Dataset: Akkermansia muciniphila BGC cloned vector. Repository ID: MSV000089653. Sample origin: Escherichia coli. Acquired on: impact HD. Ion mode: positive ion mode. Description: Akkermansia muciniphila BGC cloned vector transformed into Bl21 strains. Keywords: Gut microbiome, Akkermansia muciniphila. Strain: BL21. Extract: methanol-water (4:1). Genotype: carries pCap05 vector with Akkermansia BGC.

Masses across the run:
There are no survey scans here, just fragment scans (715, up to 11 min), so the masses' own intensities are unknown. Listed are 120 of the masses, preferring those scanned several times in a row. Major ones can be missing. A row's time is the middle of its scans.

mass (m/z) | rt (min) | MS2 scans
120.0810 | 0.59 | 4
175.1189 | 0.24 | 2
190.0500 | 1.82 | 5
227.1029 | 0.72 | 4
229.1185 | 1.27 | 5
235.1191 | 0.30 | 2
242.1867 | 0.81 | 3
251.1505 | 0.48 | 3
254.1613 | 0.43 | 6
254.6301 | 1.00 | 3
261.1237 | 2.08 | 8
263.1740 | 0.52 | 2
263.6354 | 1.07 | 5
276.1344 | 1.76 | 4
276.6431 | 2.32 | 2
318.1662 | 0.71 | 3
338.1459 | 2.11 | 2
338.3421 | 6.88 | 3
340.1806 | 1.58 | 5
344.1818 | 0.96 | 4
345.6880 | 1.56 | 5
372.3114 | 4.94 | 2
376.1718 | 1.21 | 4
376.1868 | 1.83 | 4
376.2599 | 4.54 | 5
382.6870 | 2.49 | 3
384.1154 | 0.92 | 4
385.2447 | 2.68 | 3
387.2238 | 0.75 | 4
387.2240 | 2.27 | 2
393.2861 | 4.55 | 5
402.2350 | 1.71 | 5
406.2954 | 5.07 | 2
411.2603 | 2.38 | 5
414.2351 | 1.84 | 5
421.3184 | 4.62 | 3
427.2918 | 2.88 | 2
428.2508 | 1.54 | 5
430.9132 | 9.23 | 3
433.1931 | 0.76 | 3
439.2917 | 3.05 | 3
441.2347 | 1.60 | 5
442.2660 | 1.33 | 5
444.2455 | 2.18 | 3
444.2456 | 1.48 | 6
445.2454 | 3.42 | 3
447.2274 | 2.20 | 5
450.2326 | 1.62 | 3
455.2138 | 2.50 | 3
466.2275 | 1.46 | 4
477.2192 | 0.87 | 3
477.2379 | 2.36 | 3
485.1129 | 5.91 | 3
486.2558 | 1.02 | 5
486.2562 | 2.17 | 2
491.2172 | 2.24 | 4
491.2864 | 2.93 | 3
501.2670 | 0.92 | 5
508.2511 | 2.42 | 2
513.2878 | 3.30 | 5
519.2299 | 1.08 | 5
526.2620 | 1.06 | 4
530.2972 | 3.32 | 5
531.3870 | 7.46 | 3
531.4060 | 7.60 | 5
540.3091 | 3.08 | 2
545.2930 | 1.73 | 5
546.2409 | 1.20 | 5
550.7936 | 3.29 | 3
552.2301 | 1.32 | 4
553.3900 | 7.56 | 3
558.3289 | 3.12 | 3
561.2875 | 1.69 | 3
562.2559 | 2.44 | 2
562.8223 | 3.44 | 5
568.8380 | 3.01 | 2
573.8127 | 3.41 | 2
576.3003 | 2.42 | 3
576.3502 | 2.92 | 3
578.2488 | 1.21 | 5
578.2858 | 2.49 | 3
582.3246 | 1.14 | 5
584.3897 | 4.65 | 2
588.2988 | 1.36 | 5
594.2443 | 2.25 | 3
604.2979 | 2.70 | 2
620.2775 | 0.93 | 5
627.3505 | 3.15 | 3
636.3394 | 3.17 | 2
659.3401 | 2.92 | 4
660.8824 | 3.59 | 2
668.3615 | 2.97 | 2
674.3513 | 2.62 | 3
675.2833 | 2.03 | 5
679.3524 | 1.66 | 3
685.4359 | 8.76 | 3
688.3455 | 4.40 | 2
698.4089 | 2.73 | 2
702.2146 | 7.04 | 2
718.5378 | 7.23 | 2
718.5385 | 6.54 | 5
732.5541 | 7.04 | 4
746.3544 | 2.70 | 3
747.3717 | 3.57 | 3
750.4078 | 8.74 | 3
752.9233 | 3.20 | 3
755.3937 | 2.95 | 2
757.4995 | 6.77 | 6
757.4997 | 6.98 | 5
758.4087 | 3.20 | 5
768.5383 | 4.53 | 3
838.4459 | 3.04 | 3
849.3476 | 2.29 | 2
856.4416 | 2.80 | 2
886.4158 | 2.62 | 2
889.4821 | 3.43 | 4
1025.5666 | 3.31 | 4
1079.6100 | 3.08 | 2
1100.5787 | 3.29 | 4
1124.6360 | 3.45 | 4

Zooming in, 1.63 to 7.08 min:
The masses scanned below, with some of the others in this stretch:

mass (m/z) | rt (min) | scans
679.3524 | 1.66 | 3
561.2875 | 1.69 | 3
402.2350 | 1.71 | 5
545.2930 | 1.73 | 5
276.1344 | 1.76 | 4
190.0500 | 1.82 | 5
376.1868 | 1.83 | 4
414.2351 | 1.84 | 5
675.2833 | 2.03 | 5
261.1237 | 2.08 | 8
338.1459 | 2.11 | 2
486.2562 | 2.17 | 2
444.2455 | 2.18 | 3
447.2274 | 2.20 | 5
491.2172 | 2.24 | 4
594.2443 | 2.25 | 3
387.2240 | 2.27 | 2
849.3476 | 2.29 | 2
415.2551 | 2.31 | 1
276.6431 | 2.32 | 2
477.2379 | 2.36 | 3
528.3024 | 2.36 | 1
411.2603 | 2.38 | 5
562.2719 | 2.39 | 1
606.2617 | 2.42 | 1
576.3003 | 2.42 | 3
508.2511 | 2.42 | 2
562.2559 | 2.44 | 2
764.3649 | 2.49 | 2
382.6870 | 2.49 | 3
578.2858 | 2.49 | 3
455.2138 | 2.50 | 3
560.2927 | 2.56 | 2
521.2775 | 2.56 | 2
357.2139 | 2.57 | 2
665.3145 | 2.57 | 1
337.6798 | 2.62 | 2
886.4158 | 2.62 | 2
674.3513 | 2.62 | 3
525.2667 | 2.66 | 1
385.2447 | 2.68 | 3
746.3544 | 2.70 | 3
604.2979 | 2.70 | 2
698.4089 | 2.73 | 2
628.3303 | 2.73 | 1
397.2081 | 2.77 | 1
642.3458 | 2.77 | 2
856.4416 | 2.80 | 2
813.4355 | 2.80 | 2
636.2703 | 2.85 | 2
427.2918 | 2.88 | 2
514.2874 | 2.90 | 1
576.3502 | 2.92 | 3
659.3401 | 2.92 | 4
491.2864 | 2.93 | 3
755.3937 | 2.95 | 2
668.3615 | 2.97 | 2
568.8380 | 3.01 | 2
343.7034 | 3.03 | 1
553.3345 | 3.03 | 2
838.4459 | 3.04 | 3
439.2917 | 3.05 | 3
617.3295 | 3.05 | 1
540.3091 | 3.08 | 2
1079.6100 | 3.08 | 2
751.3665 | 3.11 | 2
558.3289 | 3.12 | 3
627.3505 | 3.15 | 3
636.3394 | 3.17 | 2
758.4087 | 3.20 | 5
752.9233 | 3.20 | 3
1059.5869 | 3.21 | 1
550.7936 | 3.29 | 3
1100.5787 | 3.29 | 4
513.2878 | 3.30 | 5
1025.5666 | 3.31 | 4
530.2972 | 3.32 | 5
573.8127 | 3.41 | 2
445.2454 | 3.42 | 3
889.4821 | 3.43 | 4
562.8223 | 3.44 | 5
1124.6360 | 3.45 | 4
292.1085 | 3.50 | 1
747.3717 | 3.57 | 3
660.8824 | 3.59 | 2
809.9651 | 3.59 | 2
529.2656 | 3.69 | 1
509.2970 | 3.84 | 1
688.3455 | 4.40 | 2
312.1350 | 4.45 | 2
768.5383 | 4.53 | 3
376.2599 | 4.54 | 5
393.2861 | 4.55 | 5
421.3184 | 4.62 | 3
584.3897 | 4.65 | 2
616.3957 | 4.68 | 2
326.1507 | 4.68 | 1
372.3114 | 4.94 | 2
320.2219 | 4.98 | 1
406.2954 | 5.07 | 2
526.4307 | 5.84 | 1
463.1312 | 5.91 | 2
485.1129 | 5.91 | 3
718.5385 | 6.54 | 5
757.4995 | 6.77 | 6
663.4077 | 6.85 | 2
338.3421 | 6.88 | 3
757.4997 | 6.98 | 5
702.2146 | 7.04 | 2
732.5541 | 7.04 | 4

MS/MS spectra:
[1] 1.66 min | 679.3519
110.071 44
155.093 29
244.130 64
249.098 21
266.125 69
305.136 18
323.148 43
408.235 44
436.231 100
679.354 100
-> C29H47N10O9+; most likely C29H46N10O9 as [M+H]+. No structure assigned. Confidence 0.98. Class: Polypeptides.
Possible structures for C29H46N10O9 [M+H]+ (probability):
46% CC(C)CC(NC(=O)CNC(=O)C(CCC(N)=O)NC(=O)C(N)Cc1cnc[nH]1)C(=O)N1CCCC1C(=O)NC(CCC(N)=O)C(=O)O
5% CCC(C)C(NC(=O)CNC(=O)C(CCC(N)=O)NC(=O)C(N)Cc1cnc[nH]1)C(=O)N1CCCC1C(=O)NC(CCC(N)=O)C(=O)O (in silico)
49% other
Peak assignments:
679.354 precursor
266.125 C11H16N5O3+
155.093 C6H11N4O+
110.071 C5H8N3+

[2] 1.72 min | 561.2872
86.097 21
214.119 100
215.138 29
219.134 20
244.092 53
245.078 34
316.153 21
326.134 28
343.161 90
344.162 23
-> C23H41N6O10+; most likely C23H40N6O10 as [M+H]+. No structure assigned. Confidence 0.96. Class: Carboxylic acids and derivatives.
Possible structures for C23H40N6O10 [M+H]+ (probability):
15% CCC(C)C(NC(=O)C(CCC(=O)O)NC(=O)C(CC(N)=O)NC(=O)C(N)C(C)C)C(=O)NC(CO)C(=O)O (in silico)
85% other
Peak assignments:
326.134 C14H20N3O6+
316.153 C15H24O7+•
244.092 C7H12N6O4+•
219.134 C9H19N2O4+
214.119 C9H16N3O3+
86.097 C5H12N+

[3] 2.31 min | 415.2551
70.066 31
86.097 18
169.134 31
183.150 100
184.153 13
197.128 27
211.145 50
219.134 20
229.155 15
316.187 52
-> C19H35N4O6+; most likely C19H34N4O6 as [M+H]+. No structure assigned. Confidence 0.90. Class: Polypeptides.
Peak assignments:
316.187 C14H26N3O5+ (loss of C5H9NO)
229.155 C11H21N2O3+
219.134 C9H19N2O4+
211.145 C11H19N2O2+
197.128 C10H17N2O2+
183.150 C10H19N2O+
169.134 C9H17N2O+
86.097 C5H12N+
70.066 C4H8N+

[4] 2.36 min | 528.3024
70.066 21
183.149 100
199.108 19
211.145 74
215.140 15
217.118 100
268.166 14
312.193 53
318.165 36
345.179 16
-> C24H42N5O8+; most likely C24H41N5O8 as [M+H]+. No structure assigned. Confidence 0.91. Class: Polypeptides.
Peak assignments:
312.193 C15H26N3O4+
268.166 C13H22N3O3+
217.118 C9H17N2O4+
215.140 C10H19N2O3+
211.145 C11H19N2O2+
199.108 C9H15N2O3+
183.149 C10H19N2O+
70.066 C4H8N+

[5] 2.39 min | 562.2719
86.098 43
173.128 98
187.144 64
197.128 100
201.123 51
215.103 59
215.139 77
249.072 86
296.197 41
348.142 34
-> C23H40N5O11+; most likely C23H39N5O11 as [M+H]+. No structure assigned. Confidence 0.98. Class: Carboxylic acids and derivatives.
Peak assignments:
348.142 C13H22N3O8+
296.197 C15H26N3O3+
249.072 C8H13N2O7+
215.139 C10H19N2O3+
215.103 C9H15N2O4+
201.123 C9H17N2O3+
197.128 C10H17N2O2+
187.144 C9H19N2O2+
173.128 C8H17N2O2+
86.098 C5H12N+

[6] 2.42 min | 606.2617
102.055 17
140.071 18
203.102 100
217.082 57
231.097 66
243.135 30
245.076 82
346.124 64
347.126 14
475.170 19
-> C24H40N5O13+; most likely C24H39N5O13 as [M+H]+. No structure assigned. Confidence 0.99. Class: Carboxylic acids and derivatives.
Possible structures for C24H39N5O13 [M+H]+ (probability):
6% CCC(C)C(NC(=O)C(CCC(=O)O)NC(=O)C(CC(=O)O)NC(=O)C(CCC(=O)O)NC(=O)C(N)C(C)O)C(=O)O (in silico)
4% CC(C)CC(NC(=O)C(CCC(=O)O)NC(=O)C(CC(=O)O)NC(=O)C(CCC(=O)O)NC(=O)C(N)C(C)O)C(=O)O (in silico)
90% other
Peak assignments:
346.124 C13H20N3O8+
245.076 C9H13N2O6+
243.135 C11H19N2O4+
231.097 C9H15N2O5+
217.082 C8H13N2O5+
140.071 C7H10NO2+
102.055 C4H8NO2+

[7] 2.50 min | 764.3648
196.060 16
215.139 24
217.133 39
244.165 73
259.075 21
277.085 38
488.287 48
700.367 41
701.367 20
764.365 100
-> C35H54N7O10S+; most likely C35H53N7O10S as [M+H]+. No structure assigned. Confidence 0.94.
Peak assignments:
764.365 precursor
701.367 C35H51N5O10+•
700.367 C34H50N7O9+ (loss of CH4OS)
244.165 C11H22N3O3+
217.133 C13H17N2O+
215.139 C10H19N2O3+
196.060 C7H8N4O3+•

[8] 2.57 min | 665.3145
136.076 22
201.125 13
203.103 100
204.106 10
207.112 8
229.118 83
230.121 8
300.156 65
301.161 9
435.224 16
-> C30H45N6O11+; most likely C30H44N6O11 as [M+H]+. No structure assigned. Confidence 0.97. Class: Polypeptides.
Possible structures for C30H44N6O11 [M+H]+ (probability):
17% CC(C)CC(N)C(=O)NC(CC(=O)O)C(=O)NC(C)C(=O)NC(Cc1ccc(O)cc1)C(=O)N1CCCC1C(=O)NC(CO)C(=O)O (in silico)
83% other
Peak assignments:
300.156 C13H22N3O5+
229.118 C10H17N2O4+
207.112 C11H15N2O2+
203.103 C8H15N2O4+
201.125 C9H17N2O3+
136.076 C8H10NO+

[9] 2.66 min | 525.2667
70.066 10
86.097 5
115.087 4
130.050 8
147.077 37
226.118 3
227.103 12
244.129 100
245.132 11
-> Ion formula C23H37N6O8+; adduct and structure open. Confidence 0.94. Class: Polypeptides.
Peak assignments:
244.129 C10H18N3O4+
227.103 C10H15N2O4+
147.077 C5H11N2O3+
130.050 C5H8NO3+
86.097 C5H12N+

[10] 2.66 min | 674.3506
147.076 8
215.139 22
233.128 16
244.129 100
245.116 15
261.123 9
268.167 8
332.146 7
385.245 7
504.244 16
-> C32H48N7O9+; most likely C32H47N7O9 as [M+H]+. No structure assigned. Confidence 0.99.
Possible structures for C32H47N7O9 [M+H]+ (probability):
13% CC(N)C(=O)NC(C(=O)N1CCCC1C(=O)NC(Cc1ccc(O)cc1)C(=O)N1CCCC1C(=O)NC(CCC(N)=O)C(=O)O)C(C)C
5% CCC(C)C(NC(=O)CN)C(=O)N1CCCC1C(=O)NC(Cc1ccc(O)cc1)C(=O)N1CCCC1C(=O)NC(CCC(N)=O)C(=O)O (in silico)
82% other
Peak assignments:
504.244 C24H34N5O7+
332.146 C13H22N3O7+
268.167 C13H22N3O3+
261.123 C14H17N2O3+
245.116 C11H13N6O+
244.129 C10H18N3O4+
233.128 C13H17N2O2+
215.139 C10H19N2O3+
147.076 C5H11N2O3+

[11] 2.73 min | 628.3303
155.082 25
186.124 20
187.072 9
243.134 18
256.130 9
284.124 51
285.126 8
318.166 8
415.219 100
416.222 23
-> C27H46N7O10+; most likely C27H45N7O10 as [M+H]+. No structure assigned. Confidence 0.99.
Possible structures for C27H45N7O10 [M+H]+ (probability):
8% CCC(C)C(NC(=O)C(CCC(=O)O)NC(=O)CNC(=O)C1CCCN1C(=O)C(NC(=O)C(N)CC(N)=O)C(C)C)C(=O)O (in silico)
3% CC(C)CC(NC(=O)C(CCC(=O)O)NC(=O)CNC(=O)C1CCCN1C(=O)C(NC(=O)C(N)CC(N)=O)C(C)C)C(=O)O (in silico)
89% other
Peak assignments:
415.219 C18H31N4O7+
318.166 C13H24N3O6+
284.124 C12H18N3O5+
256.130 C11H18N3O4+
243.134 C11H19N2O4+
187.072 C7H11N2O4+
186.124 C8H16N3O2+
155.082 C7H11N2O2+

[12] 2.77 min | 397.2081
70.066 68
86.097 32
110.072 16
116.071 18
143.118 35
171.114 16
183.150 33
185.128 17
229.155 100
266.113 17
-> C18H29N4O6+; most likely C18H28N4O6 as [M+H]+. No structure assigned. Confidence 0.90. Class: Polypeptides.
Possible structures for C18H28N4O6 [M+H]+ (probability):
11% CCC(C)C(NC(=O)C1CCCN1C(=O)CNC(=O)C1CCC(=O)N1)C(=O)O (in silico)
4% CC(C)CC(NC(=O)C1CCCN1C(=O)CNC(=O)C1CCC(=O)N1)C(=O)O (in silico)
85% other
Peak assignments:
229.155 C11H21N2O3+
185.128 C9H17N2O2+
183.150 C10H19N2O+
171.114 C8H15N2O2+
143.118 C7H15N2O+
116.071 C5H10NO2+
110.072 C5H8N3+
86.097 C5H12N+

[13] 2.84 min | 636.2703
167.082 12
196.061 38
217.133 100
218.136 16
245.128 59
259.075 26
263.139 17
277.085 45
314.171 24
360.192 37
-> C29H42N5O9S+; most likely C29H41N5O9S as [M+H]+. No structure assigned. Confidence 0.95. Class: Polypeptides.
Possible structures for C29H41N5O9S [M+H]+ (probability):
22% CS(=O)CCC(NC(=O)C(N)CCC(=O)O)C(=O)N1CCCC1C(=O)NC(Cc1ccccc1)C(=O)N1CCCC1C(=O)O (in silico)
78% other
Peak assignments:
314.171 C14H24N3O5+
277.085 C10H17N2O5S+
263.139 C14H19N2O3+
259.075 C10H15N2O4S+
245.128 C14H17N2O2+
217.133 C13H17N2O+
196.061 C9H10NO4+
167.082 C8H11N2O2+

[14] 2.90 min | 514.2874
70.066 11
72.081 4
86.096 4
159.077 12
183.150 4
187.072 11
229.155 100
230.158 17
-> Ion formula C23H40N5O8+; adduct and structure open. Confidence 0.99.
Peak assignments:
229.155 C11H21N2O3+
187.072 C7H11N2O4+
183.150 C10H19N2O+
159.077 C6H11N2O3+
70.066 C4H8N+

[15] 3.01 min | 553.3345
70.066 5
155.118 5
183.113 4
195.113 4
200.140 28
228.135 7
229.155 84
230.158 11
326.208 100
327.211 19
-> [M+H]+ of C26H44N6O7; a weak lead is CCC(C)C(NC(=O)C(N)CC(N)=O)C(=O)N1CCCC1C(=O)N1CCCC1C(=O)NC(CC(C)C)C(=O)O or something close to it. Confidence 0.53. Class: Polypeptides.
Peak assignments:
326.208 C16H28N3O4+
229.155 C11H21N2O3+
228.135 C10H18N3O3+
200.140 C9H18N3O2+
195.113 C10H15N2O2+
183.113 C9H15N2O2+
155.118 C8H15N2O+
70.066 C4H8N+

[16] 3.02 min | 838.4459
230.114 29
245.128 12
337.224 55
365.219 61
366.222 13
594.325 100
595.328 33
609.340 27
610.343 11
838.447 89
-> [M+H]+ of C41H59N9O10; a weak lead is CCC(C)C(NC(=O)C1CCCN1C(=O)CNC(=O)C1CCCN1C(=O)C(Cc1ccccc1)NC(=O)C1CCCN1)C(=O)N1CCCC1C(=O)NC(CC(N)=O)C(=O)O or something close to it. Confidence 0.52. Class: Peptidomimetics.
Peak assignments:
838.447 precursor
245.128 C14H17N2O2+
230.114 C9H16N3O4+

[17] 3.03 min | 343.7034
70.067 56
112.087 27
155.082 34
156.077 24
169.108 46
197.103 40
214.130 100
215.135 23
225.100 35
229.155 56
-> By mass alone: 112.087 C5H10N3+. No confident formula. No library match.

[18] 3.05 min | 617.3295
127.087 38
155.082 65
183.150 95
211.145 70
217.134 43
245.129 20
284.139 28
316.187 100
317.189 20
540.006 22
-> C30H45N6O8+; most likely C30H44N6O8 as [M+H]+. No structure assigned. Confidence 0.97. Class: Polypeptides.
Possible structures for C30H44N6O8 [M+H]+ (probability):
8% CC(C)CC(NC(=O)C1CCCN1C(=O)C(Cc1ccccc1)NC(=O)C1CCCN1C(=O)CN)C(=O)NC(CO)C(=O)O (in silico)
8% CCC(C)C(NC(=O)C1CCCN1C(=O)C(Cc1ccccc1)NC(=O)C1CCCN1C(=O)CN)C(=O)NC(CO)C(=O)O (in silico)
84% other
Peak assignments:
316.187 C14H26N3O5+
284.139 C16H18N3O2+
245.129 C14H17N2O2+
217.134 C13H17N2O+
211.145 C11H19N2O2+
183.150 C10H19N2O+
155.082 C7H11N2O2+
127.087 C6H11N2O+

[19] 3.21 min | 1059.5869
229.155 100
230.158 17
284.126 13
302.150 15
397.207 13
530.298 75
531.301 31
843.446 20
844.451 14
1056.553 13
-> Ion formula C54H79N10O12+; adduct and structure open. Confidence 0.98. Class: Polypeptides.
Peak assignments:
844.451 C46H62N5O10+
302.150 C16H20N3O3+
229.155 C11H21N2O3+

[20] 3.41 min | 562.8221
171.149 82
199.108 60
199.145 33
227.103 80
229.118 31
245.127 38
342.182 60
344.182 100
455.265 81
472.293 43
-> By mass alone: 171.149 C9H19N2O+. No confident formula. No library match.

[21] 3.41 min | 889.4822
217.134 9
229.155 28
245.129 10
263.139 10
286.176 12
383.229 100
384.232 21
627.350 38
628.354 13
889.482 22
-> [M+H]+ of C46H64N8O10; a weak lead is CCC(C)C(NC(=O)C1CCCN1C(=O)CNC(=O)C1CCCN1C(=O)C(Cc1ccccc1)NC(=O)C1CCCN1C(=O)C(Cc1ccc(O)cc1)NC(=O)C(N)C(C)C)C(=O)O or something close to it. Confidence 0.51. Class: Carboxylic acids and derivatives.
Possible structures for C46H64N8O10 [M+H]+ (probability):
38% CCC(C)C(NC(=O)C1CCCN1C(=O)CNC(=O)C1CCCN1C(=O)C(Cc1ccccc1)NC(=O)C1CCCN1C(=O)C(Cc1ccc(O)cc1)NC(=O)C(N)C(C)C)C(=O)O
62% other
Peak assignments:
889.482 precursor
286.176 C13H24N3O4+
263.139 C14H19N2O3+
245.129 C14H17N2O2+
229.155 C11H21N2O3+
217.134 C13H17N2O+

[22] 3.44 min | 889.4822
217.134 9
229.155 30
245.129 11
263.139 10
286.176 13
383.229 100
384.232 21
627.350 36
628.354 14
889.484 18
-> [M+H]+ of C46H64N8O10; a weak lead is CCC(C)C(NC(=O)C1CCCN1C(=O)CNC(=O)C1CCCN1C(=O)C(Cc1ccccc1)NC(=O)C1CCCN1C(=O)C(Cc1ccc(O)cc1)NC(=O)C(N)C(C)C)C(=O)O or something close to it. Confidence 0.51. Class: Carboxylic acids and derivatives.
Possible structures for C46H64N8O10 [M+H]+ (probability):
38% CCC(C)C(NC(=O)C1CCCN1C(=O)CNC(=O)C1CCCN1C(=O)C(Cc1ccccc1)NC(=O)C1CCCN1C(=O)C(Cc1ccc(O)cc1)NC(=O)C(N)C(C)C)C(=O)O
62% other
Peak assignments:
889.484 precursor
286.176 C13H24N3O4+
263.139 C14H19N2O3+
245.129 C14H17N2O2+
229.155 C11H21N2O3+
217.134 C13H17N2O+

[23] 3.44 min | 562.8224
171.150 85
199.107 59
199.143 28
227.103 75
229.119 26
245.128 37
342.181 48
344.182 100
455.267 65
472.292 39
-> By mass alone: 171.150 C9H19N2O+. No confident formula. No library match.

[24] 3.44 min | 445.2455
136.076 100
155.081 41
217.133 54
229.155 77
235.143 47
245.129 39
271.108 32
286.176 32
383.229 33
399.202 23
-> By mass alone: 136.076 C8H10NO+. No confident formula. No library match.

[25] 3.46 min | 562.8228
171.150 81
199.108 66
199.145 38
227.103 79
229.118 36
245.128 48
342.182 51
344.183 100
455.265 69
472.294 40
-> By mass alone: 171.150 C9H19N2O+. No confident formula. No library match.

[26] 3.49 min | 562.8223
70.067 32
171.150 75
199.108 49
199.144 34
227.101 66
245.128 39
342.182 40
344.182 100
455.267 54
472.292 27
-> By mass alone: 171.150 C9H19N2O+. No confident formula. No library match.

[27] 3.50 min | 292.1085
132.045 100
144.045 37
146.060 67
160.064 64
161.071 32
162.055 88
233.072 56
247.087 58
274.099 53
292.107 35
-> C17H14N3O2+; most likely C17H13N3O2 as [M+H]+. No structure assigned. Confidence 0.80.
Peak assignments:
292.107 precursor
274.099 C17H12N3O+ (loss of H2O)
247.087 C16H11N2O+ (loss of CH3NO)
233.072 C15H9N2O+ (loss of C2H5NO)
162.055 C9H8NO2+
161.071 C9H9N2O+
160.064 C9H8N2O+•
146.060 C9H8NO+
144.045 C9H6NO+
132.045 C8H6NO+

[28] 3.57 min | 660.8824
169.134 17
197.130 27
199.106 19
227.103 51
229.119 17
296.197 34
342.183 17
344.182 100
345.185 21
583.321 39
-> By mass alone: 169.134 C9H17N2O+. No confident formula. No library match.

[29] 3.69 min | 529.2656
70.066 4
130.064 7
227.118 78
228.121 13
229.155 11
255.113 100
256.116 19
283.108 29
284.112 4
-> Ion formula C27H37N4O7+; adduct and structure open. Another ion of the same compound would help confirm this. Confidence 0.91.
Peak assignments:
283.108 C16H15N2O3+
255.113 C15H15N2O2+
229.155 C11H21N2O3+
227.118 C14H15N2O+

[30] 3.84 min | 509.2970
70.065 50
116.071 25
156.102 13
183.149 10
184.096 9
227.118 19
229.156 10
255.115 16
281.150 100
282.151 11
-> C25H41N4O7+; most likely C25H40N4O7 as [M+H]+. No structure assigned. Confidence 0.95.
Peak assignments:
281.150 C14H21N2O4+
229.156 C11H21N2O3+
227.118 C14H15N2O+
183.149 C10H19N2O+
156.102 C8H14NO2+
116.071 C5H10NO2+
70.065 C4H8N+

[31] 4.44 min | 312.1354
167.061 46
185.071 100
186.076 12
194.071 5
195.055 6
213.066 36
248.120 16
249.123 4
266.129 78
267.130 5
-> C17H18N3O3+; most likely C17H17N3O3 as [M+H]+. No structure assigned. Confidence 0.97.
Possible structures for C17H17N3O3 [M+H]+ (probability):
31% CC(C)C(NC(=O)c1cc2c(cn1)[nH]c1ccccc12)C(=O)O
9% CC(C)C(NC(=O)c1nccc2c1[nH]c1ccccc12)C(=O)O (in silico)
60% other
Peak assignments:
266.129 C16H16N3O+ (loss of CH2O2)
213.066 C12H9N2O2+ (loss of C5H9NO)
195.055 C12H7N2O+
194.071 C12H8N3+
185.071 C11H9N2O+
167.061 C11H7N2+

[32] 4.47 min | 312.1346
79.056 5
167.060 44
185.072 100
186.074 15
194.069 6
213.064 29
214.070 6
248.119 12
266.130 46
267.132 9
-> [M+H]+ of C17H17N3O3; best candidate, uncertain: CC(C)C(NC(=O)c1cc2c(cn1)[nH]c1ccccc12)C(=O)O. Confidence 0.58.
Possible structures for C17H17N3O3 [M+H]+ (probability):
58% CC(C)C(NC(=O)c1cc2c(cn1)[nH]c1ccccc12)C(=O)O
5% CC(C)C(NC(=O)c1nccc2c1[nH]c1ccccc12)C(=O)O (in silico)
37% other
Peak assignments:
266.130 C16H16N3O+ (loss of CH2O2)
248.119 C16H14N3+ (loss of CH2O2 + H2O)
185.072 C11H9N2O+
167.060 C11H7N2+

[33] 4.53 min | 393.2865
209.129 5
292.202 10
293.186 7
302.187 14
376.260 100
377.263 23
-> [M+NH4]+ of C21H33N3O3; best candidate, uncertain: CC(C)(C)C(=O)Nc1cc(NC(=O)C(C)(C)C)cc(NC(=O)C(C)(C)C)c1. Confidence 0.67. Class: Benzene and substituted derivatives.
Possible structures for C21H33N3O3 [M+NH4]+ (probability):
67% CC(C)(C)C(=O)Nc1cc(NC(=O)C(C)(C)C)cc(NC(=O)C(C)(C)C)c1
5% N-[3,5-bis(2-methylbutanoylamino)phenyl]-2-methylbutanamide, CCC(C)C(=O)Nc1cc(NC(=O)C(C)CC)cc(NC(=O)C(C)CC)c1
28% other
Peak assignments:
376.260 C21H34N3O3+ (loss of NH3)
293.186 C16H25N2O3+
292.202 C16H26N3O2+
209.129 C11H17N2O2+

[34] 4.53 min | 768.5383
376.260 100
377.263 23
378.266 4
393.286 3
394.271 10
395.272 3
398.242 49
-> Appears at about the same time as scan 33, and together they fit one molecule, C21H33N3O3, as [M+NH4]+ there and [2M+NH4]+ here. [2M+NH4]+ of C21H33N3O3; best candidate, uncertain: CC(C)(C)C(=O)Nc1cc(NC(=O)C(C)(C)C)cc(NC(=O)C(C)(C)C)c1. Confidence 0.65. Class: Benzene and substituted derivatives. Another ion of the same compound would help confirm this.
Peak assignments:
376.260 C21H34N3O3+

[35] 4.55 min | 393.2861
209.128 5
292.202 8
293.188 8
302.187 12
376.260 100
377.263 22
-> [M+NH4]+ of C21H33N3O3; best candidate, uncertain: CC(C)(C)C(=O)Nc1cc(NC(=O)C(C)(C)C)cc(NC(=O)C(C)(C)C)c1. Confidence 0.67. Class: Benzene and substituted derivatives.
Possible structures for C21H33N3O3 [M+NH4]+ (probability):
67% CC(C)(C)C(=O)Nc1cc(NC(=O)C(C)(C)C)cc(NC(=O)C(C)(C)C)c1
5% N-[3,5-bis(2-methylbutanoylamino)phenyl]-2-methylbutanamide, CCC(C)C(=O)Nc1cc(NC(=O)C(C)CC)cc(NC(=O)C(C)CC)c1
28% other
Peak assignments:
376.260 C21H34N3O3+ (loss of NH3)
302.187 C19H26O3+•
293.188 C16H25N2O3+
292.202 C16H26N3O2+
209.128 C11H17N2O2+

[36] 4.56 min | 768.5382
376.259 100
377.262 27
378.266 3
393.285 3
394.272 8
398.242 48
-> Appears at about the same time as scan 33, and together they fit one molecule, C21H33N3O3, as [M+NH4]+ there and [2M+NH4]+ here. [2M+NH4]+ of C21H33N3O3; best candidate, uncertain: CC(C)(C)C(=O)Nc1cc(NC(=O)C(C)(C)C)cc(NC(=O)C(C)(C)C)c1. Confidence 0.65. Class: Benzene and substituted derivatives. Another ion of the same compound would help confirm this.
Peak assignments:
398.242 C18H32N5O5+

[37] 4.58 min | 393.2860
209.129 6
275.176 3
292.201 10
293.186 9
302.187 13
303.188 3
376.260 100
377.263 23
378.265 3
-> [M+NH4]+ of C21H33N3O3; best candidate, uncertain: CC(C)(C)C(=O)Nc1cc(NC(=O)C(C)(C)C)cc(NC(=O)C(C)(C)C)c1. Confidence 0.67. Class: Benzene and substituted derivatives.
Possible structures for C21H33N3O3 [M+NH4]+ (probability):
67% CC(C)(C)C(=O)Nc1cc(NC(=O)C(C)(C)C)cc(NC(=O)C(C)(C)C)c1
5% N-[3,5-bis(2-methylbutanoylamino)phenyl]-2-methylbutanamide, CCC(C)C(=O)Nc1cc(NC(=O)C(C)CC)cc(NC(=O)C(C)CC)c1
28% other
Peak assignments:
376.260 C21H34N3O3+ (loss of NH3)
293.186 C16H25N2O3+
209.129 C11H17N2O2+

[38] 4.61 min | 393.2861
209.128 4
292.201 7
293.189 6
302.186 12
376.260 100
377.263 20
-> [M+NH4]+ of C21H33N3O3; best candidate, uncertain: CC(C)(C)C(=O)Nc1cc(NC(=O)C(C)(C)C)cc(NC(=O)C(C)(C)C)c1. Confidence 0.67. Class: Benzene and substituted derivatives.
Possible structures for C21H33N3O3 [M+NH4]+ (probability):
67% CC(C)(C)C(=O)Nc1cc(NC(=O)C(C)(C)C)cc(NC(=O)C(C)(C)C)c1
5% N-[3,5-bis(2-methylbutanoylamino)phenyl]-2-methylbutanamide, CCC(C)C(=O)Nc1cc(NC(=O)C(C)CC)cc(NC(=O)C(C)CC)c1
28% other
Peak assignments:
376.260 C21H34N3O3+ (loss of NH3)

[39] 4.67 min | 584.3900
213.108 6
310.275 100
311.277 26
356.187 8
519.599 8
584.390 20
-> Tentative formulas, best first: C32H59NO4PS+, score 0.79. If right, neutral C32H58NO4PS, [M+H]+. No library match.

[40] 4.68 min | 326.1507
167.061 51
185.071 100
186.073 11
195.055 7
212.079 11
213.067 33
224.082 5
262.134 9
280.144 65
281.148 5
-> C18H20N3O3+; most likely C18H19N3O3 as [M+H]+. No structure assigned. Confidence 0.98.
Possible structures for C18H19N3O3 [M+H]+ (probability):
12% CCC(C)C(NC(=O)c1cc2c(cn1)[nH]c1ccccc12)C(=O)O
9% CCC(C)C(NC(=O)c1nccc2c1[nH]c1ccccc12)C(=O)O (in silico)
5% CC(C)CC(NC(=O)c1cc2c(cn1)[nH]c1ccccc12)C(=O)O
74% other
Peak assignments:
262.134 C17H16N3+ (loss of CH2O2 + H2O)
224.082 C13H10N3O+
213.067 C12H9N2O2+
195.055 C12H7N2O+
185.071 C11H9N2O+
167.061 C11H7N2+

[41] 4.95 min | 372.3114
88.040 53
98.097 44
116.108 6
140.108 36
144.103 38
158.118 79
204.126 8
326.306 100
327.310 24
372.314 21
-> Ion formula C21H42NO4+; adduct and structure open. Confidence 1.00. Class: Carboxylic acids and derivatives.
Peak assignments:
372.314 precursor
326.306 C20H40NO2+ (loss of CH2O2)
158.118 C8H16NO2+
144.103 C7H14NO2+
140.108 C8H14NO+
116.108 C6H14NO+
98.097 C6H12N+
88.040 C3H6NO2+

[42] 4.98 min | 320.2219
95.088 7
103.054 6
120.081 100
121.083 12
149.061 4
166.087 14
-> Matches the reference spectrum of Phe-C10:0. Formula C19H29NO3, ion [M+H]+, structure CCCCCCCCCC(=O)NC(Cc1ccccc1)C(=O)O.
Peak assignments:
166.087 C9H12NO2+ (piece *NC(Cc1ccccc1)C(=O)O)
149.061 C9H9O2+ (piece *C(Cc1ccccc1)C(=O)O)
120.081 C8H10N+ phenylalanine immonium
103.054 C8H7+

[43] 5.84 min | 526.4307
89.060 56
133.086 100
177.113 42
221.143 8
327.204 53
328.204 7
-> C27H60NO8+; most likely C27H56O8 as [M+NH4]+. No structure assigned. Confidence 0.98. Class: Organooxygen compounds.
Possible structures for C27H56O8 [M+NH4]+ (probability):
19% CCCCCCCCCCCCCOCCOCCOCCOCCOCCOCCOCCO
10% CCCCCCCCCCCC(C)OCCOCCOCCOCCOCCOCCOCCO (in silico)
71% other

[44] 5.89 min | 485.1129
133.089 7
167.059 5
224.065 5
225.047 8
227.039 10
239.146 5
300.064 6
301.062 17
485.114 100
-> Ion formula C23H21F3N2NaO3S+; adduct and structure open. Another ion of the same compound would help confirm this. Confidence 0.90.
Peak assignments:
485.114 precursor
227.039 C11H6F2N2Na+

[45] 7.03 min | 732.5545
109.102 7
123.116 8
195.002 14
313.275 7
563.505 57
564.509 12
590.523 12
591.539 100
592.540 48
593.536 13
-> Lipid: PE 35:1 (C40H78NO8P, [M+H]+).
Peak assignments:
563.505 C36H67O4+
313.275 C19H37O3+
123.116 C9H15+
109.102 C8H13+

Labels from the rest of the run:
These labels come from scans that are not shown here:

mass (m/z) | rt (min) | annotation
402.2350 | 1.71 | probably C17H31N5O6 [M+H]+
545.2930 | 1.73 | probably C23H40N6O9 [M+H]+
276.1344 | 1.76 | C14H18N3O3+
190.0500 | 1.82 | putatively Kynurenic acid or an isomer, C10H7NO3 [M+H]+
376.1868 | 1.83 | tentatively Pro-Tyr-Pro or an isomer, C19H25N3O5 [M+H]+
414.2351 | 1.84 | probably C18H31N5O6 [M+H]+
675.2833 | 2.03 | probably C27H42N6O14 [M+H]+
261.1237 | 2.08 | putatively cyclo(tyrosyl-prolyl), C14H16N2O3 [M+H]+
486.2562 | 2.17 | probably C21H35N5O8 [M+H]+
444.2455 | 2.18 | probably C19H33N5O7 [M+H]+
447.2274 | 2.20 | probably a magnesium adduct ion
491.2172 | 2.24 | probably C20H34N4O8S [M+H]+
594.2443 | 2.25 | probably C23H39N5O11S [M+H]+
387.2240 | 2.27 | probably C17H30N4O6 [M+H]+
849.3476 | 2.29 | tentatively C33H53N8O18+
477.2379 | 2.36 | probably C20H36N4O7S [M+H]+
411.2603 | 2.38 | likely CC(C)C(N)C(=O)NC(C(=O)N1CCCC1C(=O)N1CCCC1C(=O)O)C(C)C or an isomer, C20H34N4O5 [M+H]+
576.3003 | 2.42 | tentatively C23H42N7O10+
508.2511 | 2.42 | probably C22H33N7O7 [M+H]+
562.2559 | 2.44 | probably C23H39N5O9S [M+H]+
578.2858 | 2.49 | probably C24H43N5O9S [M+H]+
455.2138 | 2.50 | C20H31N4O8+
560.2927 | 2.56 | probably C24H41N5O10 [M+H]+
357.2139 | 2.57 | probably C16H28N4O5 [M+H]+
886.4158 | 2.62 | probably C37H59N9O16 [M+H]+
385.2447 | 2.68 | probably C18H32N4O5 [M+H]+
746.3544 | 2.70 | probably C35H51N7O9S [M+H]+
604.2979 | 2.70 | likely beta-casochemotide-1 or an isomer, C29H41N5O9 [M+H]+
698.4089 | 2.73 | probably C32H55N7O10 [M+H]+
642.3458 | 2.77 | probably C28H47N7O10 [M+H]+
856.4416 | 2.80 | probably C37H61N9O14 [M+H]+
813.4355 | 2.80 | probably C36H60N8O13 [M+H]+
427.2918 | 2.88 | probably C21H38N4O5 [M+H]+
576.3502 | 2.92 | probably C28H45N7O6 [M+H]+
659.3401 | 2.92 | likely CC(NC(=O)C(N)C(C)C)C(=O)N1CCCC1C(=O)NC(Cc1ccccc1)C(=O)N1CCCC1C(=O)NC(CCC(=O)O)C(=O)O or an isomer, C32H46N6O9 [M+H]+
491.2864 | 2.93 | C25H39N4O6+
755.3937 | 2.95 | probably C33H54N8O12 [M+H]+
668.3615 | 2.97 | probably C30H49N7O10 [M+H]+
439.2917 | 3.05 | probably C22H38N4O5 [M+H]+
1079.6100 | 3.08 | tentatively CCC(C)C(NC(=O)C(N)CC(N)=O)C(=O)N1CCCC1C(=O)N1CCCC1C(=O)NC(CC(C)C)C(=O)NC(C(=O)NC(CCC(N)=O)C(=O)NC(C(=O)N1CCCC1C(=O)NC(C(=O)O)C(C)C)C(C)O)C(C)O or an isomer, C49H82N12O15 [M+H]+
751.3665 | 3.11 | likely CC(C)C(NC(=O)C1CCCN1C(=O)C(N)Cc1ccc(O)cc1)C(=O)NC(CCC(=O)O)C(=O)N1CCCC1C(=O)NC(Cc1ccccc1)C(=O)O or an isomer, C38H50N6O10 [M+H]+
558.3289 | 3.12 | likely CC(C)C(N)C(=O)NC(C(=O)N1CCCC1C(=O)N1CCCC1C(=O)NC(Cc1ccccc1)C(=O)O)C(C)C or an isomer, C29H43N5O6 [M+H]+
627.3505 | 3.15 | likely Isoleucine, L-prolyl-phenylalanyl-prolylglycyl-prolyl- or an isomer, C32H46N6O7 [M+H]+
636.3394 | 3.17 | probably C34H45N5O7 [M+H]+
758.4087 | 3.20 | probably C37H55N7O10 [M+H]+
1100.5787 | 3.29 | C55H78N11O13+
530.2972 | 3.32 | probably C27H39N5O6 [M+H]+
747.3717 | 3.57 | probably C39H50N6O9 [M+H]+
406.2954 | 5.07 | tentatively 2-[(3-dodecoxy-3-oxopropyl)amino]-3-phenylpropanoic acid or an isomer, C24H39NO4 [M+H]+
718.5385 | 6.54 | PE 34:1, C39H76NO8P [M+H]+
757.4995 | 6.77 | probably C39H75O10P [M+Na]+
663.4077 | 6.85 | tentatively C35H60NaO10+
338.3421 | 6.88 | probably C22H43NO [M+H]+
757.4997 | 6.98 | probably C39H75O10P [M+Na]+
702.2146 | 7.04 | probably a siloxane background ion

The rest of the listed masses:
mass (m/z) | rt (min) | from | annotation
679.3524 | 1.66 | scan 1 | probably C29H46N10O9 [M+H]+
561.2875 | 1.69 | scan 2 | probably C23H40N6O10 [M+H]+
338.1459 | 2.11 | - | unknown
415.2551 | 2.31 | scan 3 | probably C19H34N4O6 [M+H]+
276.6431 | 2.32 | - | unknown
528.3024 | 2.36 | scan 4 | probably C24H41N5O8 [M+H]+
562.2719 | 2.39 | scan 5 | probably C23H39N5O11 [M+H]+
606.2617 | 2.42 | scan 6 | probably C24H39N5O13 [M+H]+
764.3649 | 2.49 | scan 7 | probably C35H53N7O10S [M+H]+
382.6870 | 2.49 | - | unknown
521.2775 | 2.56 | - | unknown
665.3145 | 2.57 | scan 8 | probably C30H44N6O11 [M+H]+
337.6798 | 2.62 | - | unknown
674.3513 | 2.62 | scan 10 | probably C32H47N7O9 [M+H]+
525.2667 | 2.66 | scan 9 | C23H37N6O8+
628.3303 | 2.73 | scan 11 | probably C27H45N7O10 [M+H]+
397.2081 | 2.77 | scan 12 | probably C18H28N4O6 [M+H]+
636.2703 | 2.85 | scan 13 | probably C29H41N5O9S [M+H]+
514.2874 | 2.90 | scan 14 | C23H40N5O8+
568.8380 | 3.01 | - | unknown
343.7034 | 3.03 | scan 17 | unknown
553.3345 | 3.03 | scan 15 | tentatively CCC(C)C(NC(=O)C(N)CC(N)=O)C(=O)N1CCCC1C(=O)N1CCCC1C(=O)NC(CC(C)C)C(=O)O or an isomer, C26H44N6O7 [M+H]+
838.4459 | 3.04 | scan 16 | tentatively CCC(C)C(NC(=O)C1CCCN1C(=O)CNC(=O)C1CCCN1C(=O)C(Cc1ccccc1)NC(=O)C1CCCN1)C(=O)N1CCCC1C(=O)NC(CC(N)=O)C(=O)O or an isomer, C41H59N9O10 [M+H]+
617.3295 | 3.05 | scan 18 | probably C30H44N6O8 [M+H]+
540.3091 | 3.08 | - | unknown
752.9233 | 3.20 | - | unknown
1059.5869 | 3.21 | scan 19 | C54H79N10O12+
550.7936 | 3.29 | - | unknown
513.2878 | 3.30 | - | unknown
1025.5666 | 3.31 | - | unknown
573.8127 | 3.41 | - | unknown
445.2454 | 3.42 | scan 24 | unknown
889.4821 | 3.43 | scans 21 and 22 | tentatively CCC(C)C(NC(=O)C1CCCN1C(=O)CNC(=O)C1CCCN1C(=O)C(Cc1ccccc1)NC(=O)C1CCCN1C(=O)C(Cc1ccc(O)cc1)NC(=O)C(N)C(C)C)C(=O)O or an isomer, C46H64N8O10 [M+H]+
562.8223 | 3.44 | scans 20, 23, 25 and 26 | unknown
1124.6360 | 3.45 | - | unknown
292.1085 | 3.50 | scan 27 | probably C17H13N3O2 [M+H]+
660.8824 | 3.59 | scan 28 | unknown
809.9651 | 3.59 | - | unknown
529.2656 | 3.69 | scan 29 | probably C27H37N4O7+
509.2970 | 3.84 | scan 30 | probably C25H40N4O7 [M+H]+
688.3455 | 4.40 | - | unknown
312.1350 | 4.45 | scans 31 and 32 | tentatively CC(C)C(NC(=O)c1cc2c(cn1)[nH]c1ccccc12)C(=O)O, C17H17N3O3 [M+H]+
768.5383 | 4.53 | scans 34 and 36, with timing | probably [2M+NH4]+ of the molecule that gives 393.2861 (C21H33N3O3), usually a lab contaminant
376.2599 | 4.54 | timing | probably [M+H]+ of the molecule that gives 393.2861 (C21H33N3O3), usually a lab contaminant
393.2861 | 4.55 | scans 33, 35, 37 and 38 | tentatively CC(C)(C)C(=O)Nc1cc(NC(=O)C(C)(C)C)cc(NC(=O)C(C)(C)C)c1, C21H33N3O3 [M+NH4]+, usually a lab contaminant
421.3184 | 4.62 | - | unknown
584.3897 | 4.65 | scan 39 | unknown
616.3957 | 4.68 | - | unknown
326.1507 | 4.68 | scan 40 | probably C18H19N3O3 [M+H]+
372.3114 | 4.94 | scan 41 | C21H42NO4+
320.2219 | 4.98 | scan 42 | putatively Phe-C10:0, C19H29NO3 [M+H]+
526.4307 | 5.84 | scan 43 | probably C27H56O8 [M+NH4]+
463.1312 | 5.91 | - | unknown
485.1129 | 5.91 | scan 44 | probably C23H21F3N2NaO3S+
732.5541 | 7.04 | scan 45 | PE 35:1, C40H78NO8P [M+H]+

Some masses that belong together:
- At 4.55 min, 3 masses probably come from one molecule, tentatively CC(C)(C)C(=O)Nc1cc(NC(=O)C(C)(C)C)cc(NC(=O)C(C)(C)C)c1 (C21H33N3O3), usually a lab contaminant: 393.2861 [M+NH4]+, 376.2599 [M+H]+ and 768.5383 [2M+NH4]+.